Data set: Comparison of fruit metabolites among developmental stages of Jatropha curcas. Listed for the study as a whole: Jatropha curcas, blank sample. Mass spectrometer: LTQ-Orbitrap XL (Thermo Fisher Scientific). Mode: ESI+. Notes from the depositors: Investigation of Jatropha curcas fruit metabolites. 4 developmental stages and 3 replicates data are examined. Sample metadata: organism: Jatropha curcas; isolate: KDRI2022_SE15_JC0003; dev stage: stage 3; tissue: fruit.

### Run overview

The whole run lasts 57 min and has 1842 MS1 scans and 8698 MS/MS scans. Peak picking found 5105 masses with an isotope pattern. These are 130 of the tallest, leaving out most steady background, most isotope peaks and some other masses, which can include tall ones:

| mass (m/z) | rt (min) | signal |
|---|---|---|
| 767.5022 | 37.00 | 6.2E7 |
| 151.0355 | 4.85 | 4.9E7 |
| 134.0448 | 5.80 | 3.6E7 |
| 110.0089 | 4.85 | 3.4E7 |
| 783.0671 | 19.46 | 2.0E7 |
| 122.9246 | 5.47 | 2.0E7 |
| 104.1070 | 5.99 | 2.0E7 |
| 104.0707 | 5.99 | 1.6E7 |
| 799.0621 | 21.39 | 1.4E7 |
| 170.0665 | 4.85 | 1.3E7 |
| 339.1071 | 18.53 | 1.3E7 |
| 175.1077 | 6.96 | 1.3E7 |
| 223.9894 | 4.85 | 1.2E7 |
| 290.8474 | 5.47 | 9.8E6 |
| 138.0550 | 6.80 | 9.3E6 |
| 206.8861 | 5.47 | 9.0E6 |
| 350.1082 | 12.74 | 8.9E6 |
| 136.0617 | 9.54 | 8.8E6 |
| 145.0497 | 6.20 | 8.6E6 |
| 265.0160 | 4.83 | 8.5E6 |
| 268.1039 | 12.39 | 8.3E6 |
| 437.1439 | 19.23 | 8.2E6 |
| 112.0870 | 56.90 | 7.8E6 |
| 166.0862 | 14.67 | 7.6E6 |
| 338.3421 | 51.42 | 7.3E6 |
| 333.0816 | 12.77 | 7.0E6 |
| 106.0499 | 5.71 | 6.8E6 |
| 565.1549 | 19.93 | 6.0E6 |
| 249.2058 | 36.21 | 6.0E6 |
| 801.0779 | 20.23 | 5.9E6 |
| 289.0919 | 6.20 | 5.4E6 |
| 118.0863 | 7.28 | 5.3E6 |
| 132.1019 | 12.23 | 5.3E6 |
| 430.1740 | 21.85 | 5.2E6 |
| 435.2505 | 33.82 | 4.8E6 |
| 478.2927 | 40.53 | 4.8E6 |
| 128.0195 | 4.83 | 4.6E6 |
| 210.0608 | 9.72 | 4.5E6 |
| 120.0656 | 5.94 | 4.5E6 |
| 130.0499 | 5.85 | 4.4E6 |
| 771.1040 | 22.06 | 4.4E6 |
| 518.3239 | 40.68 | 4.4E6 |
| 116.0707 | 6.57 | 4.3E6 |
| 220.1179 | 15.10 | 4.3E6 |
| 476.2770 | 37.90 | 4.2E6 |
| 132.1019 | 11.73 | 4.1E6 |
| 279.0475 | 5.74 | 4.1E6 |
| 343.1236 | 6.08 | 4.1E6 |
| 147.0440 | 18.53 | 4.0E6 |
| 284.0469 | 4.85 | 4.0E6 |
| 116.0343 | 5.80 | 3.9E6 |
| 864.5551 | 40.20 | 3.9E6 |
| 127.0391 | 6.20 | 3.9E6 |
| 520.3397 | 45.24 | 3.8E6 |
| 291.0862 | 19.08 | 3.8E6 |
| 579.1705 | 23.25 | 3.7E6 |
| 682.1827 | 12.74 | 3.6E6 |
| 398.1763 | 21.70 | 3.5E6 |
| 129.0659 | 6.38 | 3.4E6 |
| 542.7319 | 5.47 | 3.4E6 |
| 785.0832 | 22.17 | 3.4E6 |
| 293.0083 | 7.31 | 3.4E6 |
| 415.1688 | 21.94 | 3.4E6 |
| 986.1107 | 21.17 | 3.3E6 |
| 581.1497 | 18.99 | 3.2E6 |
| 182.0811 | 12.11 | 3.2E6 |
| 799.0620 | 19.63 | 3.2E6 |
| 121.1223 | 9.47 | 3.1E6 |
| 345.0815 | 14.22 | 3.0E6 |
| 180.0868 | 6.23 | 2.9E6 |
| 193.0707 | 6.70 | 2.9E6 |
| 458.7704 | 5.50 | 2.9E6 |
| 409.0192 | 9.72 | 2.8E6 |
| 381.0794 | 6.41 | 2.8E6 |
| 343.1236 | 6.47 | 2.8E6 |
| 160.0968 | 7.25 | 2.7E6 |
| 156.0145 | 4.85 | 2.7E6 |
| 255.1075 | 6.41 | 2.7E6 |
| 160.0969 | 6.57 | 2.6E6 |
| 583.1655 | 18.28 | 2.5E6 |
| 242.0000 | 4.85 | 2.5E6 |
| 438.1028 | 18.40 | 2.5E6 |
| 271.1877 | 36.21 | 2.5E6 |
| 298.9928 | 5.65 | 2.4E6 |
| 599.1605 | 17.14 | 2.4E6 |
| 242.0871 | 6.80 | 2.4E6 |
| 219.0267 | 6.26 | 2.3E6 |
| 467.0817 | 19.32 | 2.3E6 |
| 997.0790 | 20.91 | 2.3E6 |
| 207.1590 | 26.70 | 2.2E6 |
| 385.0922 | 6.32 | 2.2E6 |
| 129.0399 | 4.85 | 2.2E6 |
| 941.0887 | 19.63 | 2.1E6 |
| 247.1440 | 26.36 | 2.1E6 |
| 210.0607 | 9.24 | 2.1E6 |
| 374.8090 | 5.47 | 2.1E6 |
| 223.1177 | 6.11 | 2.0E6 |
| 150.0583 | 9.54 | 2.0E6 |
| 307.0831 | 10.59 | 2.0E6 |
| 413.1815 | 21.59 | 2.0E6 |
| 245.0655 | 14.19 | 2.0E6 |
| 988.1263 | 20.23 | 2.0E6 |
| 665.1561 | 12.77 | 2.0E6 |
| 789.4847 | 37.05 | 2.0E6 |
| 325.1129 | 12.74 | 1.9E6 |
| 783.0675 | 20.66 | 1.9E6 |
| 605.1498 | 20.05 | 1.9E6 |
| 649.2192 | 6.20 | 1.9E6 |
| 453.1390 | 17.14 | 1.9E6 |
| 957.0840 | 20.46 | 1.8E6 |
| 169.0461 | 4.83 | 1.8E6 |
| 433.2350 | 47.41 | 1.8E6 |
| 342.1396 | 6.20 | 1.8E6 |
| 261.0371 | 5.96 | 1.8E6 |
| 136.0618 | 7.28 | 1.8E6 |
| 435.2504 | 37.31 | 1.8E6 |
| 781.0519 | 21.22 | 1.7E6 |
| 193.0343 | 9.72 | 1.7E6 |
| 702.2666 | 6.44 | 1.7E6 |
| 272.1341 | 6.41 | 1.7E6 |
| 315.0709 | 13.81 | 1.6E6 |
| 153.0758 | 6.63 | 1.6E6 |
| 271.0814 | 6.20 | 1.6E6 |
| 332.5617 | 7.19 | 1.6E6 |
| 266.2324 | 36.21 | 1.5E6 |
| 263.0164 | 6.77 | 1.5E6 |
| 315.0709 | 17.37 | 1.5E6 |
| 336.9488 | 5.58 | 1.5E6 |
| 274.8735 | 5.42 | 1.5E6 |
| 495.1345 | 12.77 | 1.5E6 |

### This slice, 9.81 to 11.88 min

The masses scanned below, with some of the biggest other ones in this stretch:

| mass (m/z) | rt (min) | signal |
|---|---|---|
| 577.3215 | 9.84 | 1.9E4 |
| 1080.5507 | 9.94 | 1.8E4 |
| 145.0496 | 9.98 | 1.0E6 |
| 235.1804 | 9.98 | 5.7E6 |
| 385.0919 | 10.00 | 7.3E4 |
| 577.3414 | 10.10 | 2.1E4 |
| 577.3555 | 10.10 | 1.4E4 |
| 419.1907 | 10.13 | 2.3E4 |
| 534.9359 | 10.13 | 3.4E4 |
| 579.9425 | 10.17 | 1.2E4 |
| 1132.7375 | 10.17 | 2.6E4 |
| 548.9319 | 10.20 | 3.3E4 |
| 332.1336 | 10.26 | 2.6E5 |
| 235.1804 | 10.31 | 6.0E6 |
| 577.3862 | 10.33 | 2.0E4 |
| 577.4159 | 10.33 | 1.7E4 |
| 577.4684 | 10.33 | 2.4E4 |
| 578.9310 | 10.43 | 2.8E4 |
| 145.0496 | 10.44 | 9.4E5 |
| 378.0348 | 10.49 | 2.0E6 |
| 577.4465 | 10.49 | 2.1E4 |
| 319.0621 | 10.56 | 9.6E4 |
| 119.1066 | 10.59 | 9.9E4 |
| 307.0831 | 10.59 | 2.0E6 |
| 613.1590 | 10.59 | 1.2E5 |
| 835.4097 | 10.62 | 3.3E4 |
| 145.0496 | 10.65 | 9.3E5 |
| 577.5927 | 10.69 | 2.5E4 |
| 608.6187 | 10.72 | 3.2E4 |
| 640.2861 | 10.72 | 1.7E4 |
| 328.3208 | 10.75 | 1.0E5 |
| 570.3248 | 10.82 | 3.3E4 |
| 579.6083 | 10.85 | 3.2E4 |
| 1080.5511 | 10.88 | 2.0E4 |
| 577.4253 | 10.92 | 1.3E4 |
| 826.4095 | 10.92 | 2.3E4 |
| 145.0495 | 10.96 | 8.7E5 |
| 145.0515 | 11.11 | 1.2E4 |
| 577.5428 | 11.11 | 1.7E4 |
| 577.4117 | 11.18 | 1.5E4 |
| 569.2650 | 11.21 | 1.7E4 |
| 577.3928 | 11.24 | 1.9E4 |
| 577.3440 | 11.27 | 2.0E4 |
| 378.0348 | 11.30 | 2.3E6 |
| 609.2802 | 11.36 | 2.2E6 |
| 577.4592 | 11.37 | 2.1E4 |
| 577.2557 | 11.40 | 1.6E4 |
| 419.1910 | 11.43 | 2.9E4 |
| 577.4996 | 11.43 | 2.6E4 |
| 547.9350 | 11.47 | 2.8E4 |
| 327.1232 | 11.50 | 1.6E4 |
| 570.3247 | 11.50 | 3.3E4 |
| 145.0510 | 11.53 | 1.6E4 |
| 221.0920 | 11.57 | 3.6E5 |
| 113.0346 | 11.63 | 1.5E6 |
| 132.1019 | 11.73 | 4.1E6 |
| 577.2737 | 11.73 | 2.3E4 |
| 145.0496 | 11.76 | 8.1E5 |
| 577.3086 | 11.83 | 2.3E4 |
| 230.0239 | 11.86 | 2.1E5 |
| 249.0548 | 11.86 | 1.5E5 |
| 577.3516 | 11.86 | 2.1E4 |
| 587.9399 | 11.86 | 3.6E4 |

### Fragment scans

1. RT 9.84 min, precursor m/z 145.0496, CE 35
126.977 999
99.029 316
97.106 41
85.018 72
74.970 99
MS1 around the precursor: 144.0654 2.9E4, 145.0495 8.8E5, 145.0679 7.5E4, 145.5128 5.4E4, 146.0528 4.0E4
Ion formula probably C6H9O4+. A better scan would help confirm this. Much of the strong signal is not assigned to this ion.

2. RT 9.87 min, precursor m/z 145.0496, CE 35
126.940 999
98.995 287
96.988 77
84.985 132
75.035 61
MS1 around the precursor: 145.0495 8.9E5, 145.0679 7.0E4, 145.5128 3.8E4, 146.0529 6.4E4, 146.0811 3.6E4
Ion formula probably C6H9O4+. A better scan would help confirm this. Much of the strong signal is not assigned to this ion.

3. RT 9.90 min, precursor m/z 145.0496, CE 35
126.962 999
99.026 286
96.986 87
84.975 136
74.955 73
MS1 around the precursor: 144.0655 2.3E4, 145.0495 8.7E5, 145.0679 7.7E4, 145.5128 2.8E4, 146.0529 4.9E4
Ion formula probably C6H9O4+. A better scan would help confirm this. Much of the strong signal is not assigned to this ion.

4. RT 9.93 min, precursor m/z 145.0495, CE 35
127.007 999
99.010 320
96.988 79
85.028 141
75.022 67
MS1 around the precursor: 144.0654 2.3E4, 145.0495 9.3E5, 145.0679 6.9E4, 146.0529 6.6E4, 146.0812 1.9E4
Composition C6H9O4+; not identified further. A better scan would help confirm this. Much of the strong signal is not assigned to this ion.

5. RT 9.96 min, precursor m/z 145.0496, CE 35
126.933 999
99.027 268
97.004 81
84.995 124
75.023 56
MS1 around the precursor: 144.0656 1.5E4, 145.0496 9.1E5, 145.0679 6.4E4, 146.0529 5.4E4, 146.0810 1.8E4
Ion formula probably C6H9O4+. A better scan would help confirm this. Much of the strong signal is not assigned to this ion.

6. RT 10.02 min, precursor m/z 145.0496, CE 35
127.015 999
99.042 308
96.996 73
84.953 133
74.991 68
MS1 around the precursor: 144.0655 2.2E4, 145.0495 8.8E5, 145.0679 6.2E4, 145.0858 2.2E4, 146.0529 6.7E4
Composition C6H9O4+; not identified further. A better scan would help confirm this. Much of the strong signal is not assigned to this ion.

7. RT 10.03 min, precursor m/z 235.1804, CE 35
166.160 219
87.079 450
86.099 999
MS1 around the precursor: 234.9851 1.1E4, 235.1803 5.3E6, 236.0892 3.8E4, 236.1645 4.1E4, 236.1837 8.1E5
Ion formula probably C14H23N2O+. Much of the strong signal is not assigned to this ion.

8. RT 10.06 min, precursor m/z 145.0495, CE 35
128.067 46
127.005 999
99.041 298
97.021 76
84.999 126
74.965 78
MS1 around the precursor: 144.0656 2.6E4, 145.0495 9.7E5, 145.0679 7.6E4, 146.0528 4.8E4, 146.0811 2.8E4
Composition C6H9O4+; not identified further. A better scan would help confirm this. Much of the strong signal is not assigned to this ion.

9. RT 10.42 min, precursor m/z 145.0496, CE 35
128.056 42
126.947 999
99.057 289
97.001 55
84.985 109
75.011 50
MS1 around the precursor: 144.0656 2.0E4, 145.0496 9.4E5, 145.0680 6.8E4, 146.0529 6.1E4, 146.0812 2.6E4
Ion formula probably C6H9O4+. Much of the strong signal is not assigned to this ion.

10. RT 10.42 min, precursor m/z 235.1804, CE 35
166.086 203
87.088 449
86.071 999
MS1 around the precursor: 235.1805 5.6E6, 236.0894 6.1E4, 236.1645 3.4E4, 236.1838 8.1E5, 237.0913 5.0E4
Ion formula probably C14H23N2O+. Much of the strong signal is not assigned to this ion.

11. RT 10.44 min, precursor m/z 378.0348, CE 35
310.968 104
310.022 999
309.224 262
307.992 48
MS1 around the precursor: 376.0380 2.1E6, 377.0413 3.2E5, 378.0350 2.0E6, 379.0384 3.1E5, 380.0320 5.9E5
Likely inorganic or metal-containing ion. A better scan would help confirm this.

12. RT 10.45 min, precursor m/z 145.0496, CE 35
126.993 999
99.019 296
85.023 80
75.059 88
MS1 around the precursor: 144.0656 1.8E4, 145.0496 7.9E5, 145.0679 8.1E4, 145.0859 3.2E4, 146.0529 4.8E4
Ion formula probably C6H9O4+. Much of the strong signal is not assigned to this ion.

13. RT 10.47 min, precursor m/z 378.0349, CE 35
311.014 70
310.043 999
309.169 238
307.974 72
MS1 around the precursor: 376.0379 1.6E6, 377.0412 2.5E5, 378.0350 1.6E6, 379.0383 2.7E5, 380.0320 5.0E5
Likely inorganic or metal-containing ion. A better scan would help confirm this.

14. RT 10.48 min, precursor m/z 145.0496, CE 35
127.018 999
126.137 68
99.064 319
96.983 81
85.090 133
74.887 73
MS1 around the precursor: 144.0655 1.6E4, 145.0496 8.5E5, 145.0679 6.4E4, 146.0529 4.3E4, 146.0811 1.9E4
Composition C6H9O4+; not identified further. A better scan would help confirm this. Much of the strong signal is not assigned to this ion.

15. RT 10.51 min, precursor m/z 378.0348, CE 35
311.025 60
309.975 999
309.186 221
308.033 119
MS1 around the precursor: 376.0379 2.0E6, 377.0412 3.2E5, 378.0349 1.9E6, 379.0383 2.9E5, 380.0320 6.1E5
Likely inorganic or metal-containing ion.

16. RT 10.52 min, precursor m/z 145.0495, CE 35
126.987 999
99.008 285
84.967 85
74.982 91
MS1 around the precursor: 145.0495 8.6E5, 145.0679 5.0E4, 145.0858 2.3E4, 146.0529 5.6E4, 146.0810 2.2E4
Ion formula probably C6H9O4+. A better scan would help confirm this. Much of the strong signal is not assigned to this ion.

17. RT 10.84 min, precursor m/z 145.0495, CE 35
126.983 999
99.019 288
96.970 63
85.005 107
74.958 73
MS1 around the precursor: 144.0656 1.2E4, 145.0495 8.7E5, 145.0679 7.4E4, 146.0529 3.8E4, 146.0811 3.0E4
Ion formula probably C6H9O4+. Much of the strong signal is not assigned to this ion.

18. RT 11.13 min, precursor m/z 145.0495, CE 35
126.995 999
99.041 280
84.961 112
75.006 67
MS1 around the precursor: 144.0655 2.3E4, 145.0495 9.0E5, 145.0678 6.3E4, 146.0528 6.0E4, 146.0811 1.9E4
Ion formula probably C6H9O4+. Much of the strong signal is not assigned to this ion.

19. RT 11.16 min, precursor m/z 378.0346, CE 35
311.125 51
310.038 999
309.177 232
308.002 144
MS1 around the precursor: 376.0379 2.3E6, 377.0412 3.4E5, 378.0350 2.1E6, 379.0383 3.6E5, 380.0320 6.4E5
Likely inorganic or metal-containing ion. A better scan would help confirm this.

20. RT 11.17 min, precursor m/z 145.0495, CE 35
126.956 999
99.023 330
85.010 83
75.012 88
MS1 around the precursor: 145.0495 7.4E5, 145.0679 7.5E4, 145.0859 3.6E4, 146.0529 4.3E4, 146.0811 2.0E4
Ion formula probably C6H9O4+. A better scan would help confirm this. Much of the strong signal is not assigned to this ion.

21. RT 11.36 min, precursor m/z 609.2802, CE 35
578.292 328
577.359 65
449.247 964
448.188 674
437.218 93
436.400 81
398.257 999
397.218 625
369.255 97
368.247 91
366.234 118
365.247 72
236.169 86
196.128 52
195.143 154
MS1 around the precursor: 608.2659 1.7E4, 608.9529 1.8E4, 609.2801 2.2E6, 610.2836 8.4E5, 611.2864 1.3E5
Tentatively Reserpine, COC(=O)C1C2CC3c4[nH]c5cc(OC)ccc5c4CCN3CC2CC(OC(=O)c2cc(OC)c(OC)c(OC)c2)C1OC (C33H40N2O9, [M+H]+).
Ranked candidates for C33H40N2O9 [M+H]+: Reserpine, COC(=O)C1C2CC3c4[nH]c5cc(OC)ccc5c4CCN3CC2CC(OC(=O)c2cc(OC)c(OC)c(OC)c2)C1OC: 56%; not listed: 44%
Peaks: 437.218: C23H33O8+ (C10H8N2O lost)

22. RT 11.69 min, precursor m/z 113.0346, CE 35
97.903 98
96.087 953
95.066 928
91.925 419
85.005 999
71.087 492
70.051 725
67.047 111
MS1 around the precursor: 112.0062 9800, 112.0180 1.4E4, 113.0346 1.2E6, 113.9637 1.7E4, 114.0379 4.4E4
Ion formula probably C4H5N2O2+. A better scan would help confirm this. Much of the strong signal is not assigned to this ion.

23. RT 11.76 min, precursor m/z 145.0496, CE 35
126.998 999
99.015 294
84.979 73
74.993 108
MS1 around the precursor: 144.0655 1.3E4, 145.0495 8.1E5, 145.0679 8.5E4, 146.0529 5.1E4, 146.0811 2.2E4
Ion formula probably C6H9O4+. A better scan would help confirm this. Much of the strong signal is not assigned to this ion.

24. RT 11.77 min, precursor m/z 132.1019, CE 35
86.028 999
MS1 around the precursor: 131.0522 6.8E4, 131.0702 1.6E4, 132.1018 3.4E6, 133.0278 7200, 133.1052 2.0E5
Composition C6H14NO2+; not identified further. Much of the strong signal is not assigned to this ion.

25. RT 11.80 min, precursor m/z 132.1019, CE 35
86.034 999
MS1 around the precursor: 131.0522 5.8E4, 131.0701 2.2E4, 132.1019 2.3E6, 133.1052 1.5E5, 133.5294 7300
Ion formula probably C6H14NO2+. Much of the strong signal is not assigned to this ion.

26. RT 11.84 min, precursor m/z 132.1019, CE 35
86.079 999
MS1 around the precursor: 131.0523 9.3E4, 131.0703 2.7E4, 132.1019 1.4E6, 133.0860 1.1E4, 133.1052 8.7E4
Ion formula probably C6H14NO2+. Much of the strong signal is not assigned to this ion.

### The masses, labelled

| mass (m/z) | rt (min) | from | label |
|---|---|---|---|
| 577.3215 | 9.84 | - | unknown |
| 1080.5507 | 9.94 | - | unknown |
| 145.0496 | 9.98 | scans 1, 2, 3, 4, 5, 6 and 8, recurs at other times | tentatively C6H9O4+ (the spectrum may be mixed) (perhaps background, or a peak's tail) |
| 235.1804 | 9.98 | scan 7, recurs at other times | tentatively C14H23N2O+ (the spectrum may be mixed) (perhaps background, or a peak's tail) |
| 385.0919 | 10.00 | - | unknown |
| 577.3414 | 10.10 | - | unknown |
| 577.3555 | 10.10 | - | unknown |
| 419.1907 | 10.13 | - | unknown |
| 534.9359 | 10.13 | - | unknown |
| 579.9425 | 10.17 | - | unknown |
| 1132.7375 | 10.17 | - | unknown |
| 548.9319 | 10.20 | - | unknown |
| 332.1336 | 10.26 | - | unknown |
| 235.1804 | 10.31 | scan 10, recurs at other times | tentatively C14H23N2O+ (the spectrum may be mixed) (perhaps background, or a peak's tail) |
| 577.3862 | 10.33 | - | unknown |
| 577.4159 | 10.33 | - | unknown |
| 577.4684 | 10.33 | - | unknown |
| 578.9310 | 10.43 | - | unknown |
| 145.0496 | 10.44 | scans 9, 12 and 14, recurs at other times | tentatively C6H9O4+ (the spectrum may be mixed) (perhaps background, or a peak's tail) |
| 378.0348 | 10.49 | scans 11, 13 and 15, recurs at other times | probably an inorganic or metal-containing ion (perhaps background, or a peak's tail) |
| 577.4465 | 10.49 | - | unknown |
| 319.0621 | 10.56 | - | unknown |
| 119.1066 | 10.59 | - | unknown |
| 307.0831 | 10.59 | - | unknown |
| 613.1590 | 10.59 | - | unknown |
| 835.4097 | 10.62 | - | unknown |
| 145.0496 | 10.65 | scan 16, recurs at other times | tentatively C6H9O4+ (the spectrum may be mixed) (perhaps background, or a peak's tail) |
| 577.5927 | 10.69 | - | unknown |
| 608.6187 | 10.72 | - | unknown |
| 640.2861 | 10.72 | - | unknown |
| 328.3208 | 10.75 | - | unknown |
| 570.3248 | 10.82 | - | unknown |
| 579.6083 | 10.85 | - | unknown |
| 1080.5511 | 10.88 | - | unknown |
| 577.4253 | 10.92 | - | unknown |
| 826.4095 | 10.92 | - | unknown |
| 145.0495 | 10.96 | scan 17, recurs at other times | tentatively C6H9O4+ (the spectrum may be mixed) (perhaps background, or a peak's tail) |
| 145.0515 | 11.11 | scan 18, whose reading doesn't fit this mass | unknown |
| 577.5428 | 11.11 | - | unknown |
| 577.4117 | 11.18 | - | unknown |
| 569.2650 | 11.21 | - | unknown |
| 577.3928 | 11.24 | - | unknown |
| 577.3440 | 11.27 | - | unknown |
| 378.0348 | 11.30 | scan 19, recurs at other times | probably an inorganic or metal-containing ion (perhaps background, or a peak's tail) |
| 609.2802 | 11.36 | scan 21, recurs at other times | tentatively Reserpine, C33H40N2O9 [M+H]+, often an added standard (perhaps background, or a peak's tail) |
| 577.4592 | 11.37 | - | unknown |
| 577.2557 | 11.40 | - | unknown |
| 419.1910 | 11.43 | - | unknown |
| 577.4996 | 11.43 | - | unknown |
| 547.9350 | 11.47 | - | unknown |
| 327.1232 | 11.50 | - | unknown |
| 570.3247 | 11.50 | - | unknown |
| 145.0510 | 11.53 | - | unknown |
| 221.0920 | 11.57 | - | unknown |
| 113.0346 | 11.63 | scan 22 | tentatively C4H5N2O2+ (the spectrum may be mixed) |
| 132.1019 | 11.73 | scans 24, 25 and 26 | probably C6H14NO2+ (the spectrum may be mixed) |
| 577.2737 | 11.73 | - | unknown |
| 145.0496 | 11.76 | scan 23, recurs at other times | tentatively C6H9O4+ (the spectrum may be mixed) (perhaps background, or a peak's tail) |
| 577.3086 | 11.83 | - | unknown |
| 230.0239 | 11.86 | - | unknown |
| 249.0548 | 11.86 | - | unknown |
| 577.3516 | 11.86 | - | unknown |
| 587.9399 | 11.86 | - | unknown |